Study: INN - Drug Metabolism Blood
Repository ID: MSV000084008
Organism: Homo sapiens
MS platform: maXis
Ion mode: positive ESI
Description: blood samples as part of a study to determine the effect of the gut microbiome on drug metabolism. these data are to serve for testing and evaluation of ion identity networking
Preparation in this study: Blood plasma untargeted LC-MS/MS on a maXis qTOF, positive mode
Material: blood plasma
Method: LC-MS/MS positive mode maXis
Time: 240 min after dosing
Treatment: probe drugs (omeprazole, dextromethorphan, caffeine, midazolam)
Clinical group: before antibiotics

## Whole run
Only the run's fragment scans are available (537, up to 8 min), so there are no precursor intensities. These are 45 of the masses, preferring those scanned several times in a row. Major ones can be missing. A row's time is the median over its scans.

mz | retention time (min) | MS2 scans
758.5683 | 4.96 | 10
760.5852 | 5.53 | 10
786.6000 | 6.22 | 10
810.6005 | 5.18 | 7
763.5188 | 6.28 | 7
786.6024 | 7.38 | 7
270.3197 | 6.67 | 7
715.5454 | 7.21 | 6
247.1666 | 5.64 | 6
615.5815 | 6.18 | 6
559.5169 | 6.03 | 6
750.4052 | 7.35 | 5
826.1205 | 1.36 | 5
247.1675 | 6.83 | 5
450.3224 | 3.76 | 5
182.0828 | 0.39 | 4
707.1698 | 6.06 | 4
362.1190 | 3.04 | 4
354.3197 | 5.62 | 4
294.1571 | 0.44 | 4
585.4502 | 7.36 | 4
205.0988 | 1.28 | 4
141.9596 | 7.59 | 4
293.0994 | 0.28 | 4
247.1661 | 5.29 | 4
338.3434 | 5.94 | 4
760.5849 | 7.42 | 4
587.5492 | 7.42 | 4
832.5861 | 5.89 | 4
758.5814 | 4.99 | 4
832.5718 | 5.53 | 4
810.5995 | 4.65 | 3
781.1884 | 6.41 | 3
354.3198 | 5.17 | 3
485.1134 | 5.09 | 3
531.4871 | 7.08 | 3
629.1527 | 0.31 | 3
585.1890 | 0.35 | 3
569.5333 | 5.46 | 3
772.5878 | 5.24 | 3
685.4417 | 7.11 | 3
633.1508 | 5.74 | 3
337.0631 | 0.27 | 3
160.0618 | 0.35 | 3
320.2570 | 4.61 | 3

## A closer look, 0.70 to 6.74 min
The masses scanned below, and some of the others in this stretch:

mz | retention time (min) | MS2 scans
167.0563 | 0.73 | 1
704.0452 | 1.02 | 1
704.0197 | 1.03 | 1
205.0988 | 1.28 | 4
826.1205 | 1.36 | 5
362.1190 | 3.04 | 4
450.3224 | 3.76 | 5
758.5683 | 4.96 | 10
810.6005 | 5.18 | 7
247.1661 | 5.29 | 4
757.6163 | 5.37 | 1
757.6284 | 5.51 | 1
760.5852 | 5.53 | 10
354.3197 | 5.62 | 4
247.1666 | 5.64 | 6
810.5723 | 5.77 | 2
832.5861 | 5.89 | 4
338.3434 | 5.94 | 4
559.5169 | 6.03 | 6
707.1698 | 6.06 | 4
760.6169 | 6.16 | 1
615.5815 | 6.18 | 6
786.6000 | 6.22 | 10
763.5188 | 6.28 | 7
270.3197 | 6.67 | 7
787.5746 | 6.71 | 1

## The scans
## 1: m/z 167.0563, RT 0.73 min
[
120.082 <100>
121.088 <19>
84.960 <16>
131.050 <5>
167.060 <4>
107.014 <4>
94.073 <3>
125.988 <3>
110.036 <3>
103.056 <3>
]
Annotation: Tentative composition C6H7N4O2+. Some main peaks are unassigned, so the spectrum may be mixed.

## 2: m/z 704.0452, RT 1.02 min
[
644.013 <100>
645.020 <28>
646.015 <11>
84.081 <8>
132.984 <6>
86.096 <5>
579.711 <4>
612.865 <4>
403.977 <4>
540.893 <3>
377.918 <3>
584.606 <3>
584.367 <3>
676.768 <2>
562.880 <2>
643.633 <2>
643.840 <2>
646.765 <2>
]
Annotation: C19H22ClF3N3O20+ fits the precursor's mass; [M+H]+ of C19H21ClF3N3O20. Structure not assigned.
Annotated peaks: 84.081 C5H10N+; 86.096 C5H12N+

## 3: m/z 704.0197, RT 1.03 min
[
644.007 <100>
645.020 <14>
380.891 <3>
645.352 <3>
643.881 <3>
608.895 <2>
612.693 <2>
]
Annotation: The ion is best explained as C18H21F2NO24P+.

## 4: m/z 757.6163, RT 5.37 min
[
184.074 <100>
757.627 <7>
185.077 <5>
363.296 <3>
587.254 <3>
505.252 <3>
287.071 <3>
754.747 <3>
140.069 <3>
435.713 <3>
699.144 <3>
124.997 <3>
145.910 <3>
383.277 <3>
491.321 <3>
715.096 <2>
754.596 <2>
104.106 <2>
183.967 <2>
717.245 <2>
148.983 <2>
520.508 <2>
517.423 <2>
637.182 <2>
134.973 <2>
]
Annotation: C43H86N2O6P+; most likely C43H85N2O6P as [M+H]+. No structure assigned. Confidence 0.93. Class: Sphingolipids.

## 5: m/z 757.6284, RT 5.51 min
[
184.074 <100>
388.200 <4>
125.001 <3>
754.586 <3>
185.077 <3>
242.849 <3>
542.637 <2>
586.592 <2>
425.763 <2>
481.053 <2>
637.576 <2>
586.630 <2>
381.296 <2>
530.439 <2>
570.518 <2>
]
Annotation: C43H86N2O6P+; most likely C43H85N2O6P as [M+H]+. No structure assigned. Confidence 0.88. Class: Sphingolipids. This scan alone may not settle the call.

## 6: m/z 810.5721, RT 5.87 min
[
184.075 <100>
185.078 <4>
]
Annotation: Tentative composition C45H81NO9P+. Confidence 0.81. Class: Glycerophospholipids.

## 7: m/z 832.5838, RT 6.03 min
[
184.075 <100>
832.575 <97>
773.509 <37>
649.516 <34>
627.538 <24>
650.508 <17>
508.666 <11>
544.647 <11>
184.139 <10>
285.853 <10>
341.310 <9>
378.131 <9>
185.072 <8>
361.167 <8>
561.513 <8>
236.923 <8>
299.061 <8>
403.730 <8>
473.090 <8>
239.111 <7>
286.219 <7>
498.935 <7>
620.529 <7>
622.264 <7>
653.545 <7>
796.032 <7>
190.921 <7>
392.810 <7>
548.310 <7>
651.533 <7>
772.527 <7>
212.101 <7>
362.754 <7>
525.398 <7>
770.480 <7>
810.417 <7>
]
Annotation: Ion formula C46H84NNaO8P+; adduct and structure open. Another ion of the same compound would help confirm this. Confidence 0.98.
Annotated peaks: 286.219 C19H28NO+; 548.310 C28H48NNaO6P+; 772.527 C43H76NNaO7P+ (C3H8O lost); 773.509 C43H75NaO8P+ (C3H9N lost); 832.575 C46H84NNaO8P+ (precursor)

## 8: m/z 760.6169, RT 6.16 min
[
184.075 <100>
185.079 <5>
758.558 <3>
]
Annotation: Lipid PC O-35:1 (C43H86NO7P, [M+H]+); chains and positions are not fixed. Confidence 0.92.

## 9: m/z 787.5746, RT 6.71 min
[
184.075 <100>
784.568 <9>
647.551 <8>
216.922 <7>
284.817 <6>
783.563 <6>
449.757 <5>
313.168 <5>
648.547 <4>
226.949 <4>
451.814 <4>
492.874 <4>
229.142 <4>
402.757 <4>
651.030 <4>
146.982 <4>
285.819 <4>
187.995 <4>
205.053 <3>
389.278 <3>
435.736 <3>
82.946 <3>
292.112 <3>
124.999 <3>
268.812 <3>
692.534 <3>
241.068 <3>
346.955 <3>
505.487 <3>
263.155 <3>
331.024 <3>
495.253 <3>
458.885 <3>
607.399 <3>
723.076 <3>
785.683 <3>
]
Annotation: C46H80N2O6P+; most likely C46H79N2O6P as [M+H]+. No structure assigned. Confidence 0.75.
Annotated peaks: 648.547 C40H75NO3P+

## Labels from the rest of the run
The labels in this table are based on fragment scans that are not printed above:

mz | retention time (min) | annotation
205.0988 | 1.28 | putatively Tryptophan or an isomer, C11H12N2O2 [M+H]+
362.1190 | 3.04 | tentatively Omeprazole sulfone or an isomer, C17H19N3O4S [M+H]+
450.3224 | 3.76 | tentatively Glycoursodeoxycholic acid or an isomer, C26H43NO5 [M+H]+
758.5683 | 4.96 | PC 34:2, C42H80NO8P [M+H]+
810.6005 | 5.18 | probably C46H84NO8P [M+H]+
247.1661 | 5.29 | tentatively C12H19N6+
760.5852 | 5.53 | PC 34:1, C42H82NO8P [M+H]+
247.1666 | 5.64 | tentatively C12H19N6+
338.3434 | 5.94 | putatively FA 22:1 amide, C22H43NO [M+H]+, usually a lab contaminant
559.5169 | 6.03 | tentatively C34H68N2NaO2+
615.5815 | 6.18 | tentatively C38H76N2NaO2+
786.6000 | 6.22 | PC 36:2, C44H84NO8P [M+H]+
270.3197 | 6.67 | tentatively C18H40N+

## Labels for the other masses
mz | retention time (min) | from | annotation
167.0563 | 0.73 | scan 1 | tentatively C6H7N4O2+ (the spectrum may be mixed)
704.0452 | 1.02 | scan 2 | probably C19H21ClF3N3O20 [M+H]+
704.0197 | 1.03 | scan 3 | C18H21F2NO24P+
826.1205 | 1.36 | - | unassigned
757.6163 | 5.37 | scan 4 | probably C43H85N2O6P [M+H]+
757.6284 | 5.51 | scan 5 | probably C43H85N2O6P [M+H]+
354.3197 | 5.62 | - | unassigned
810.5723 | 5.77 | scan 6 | tentatively C45H81NO9P+
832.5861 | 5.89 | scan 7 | probably C46H84NNaO8P+
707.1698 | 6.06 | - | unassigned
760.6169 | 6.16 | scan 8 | PC O-35:1, C43H86NO7P [M+H]+
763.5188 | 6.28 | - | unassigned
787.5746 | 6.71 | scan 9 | probably C46H79N2O6P [M+H]+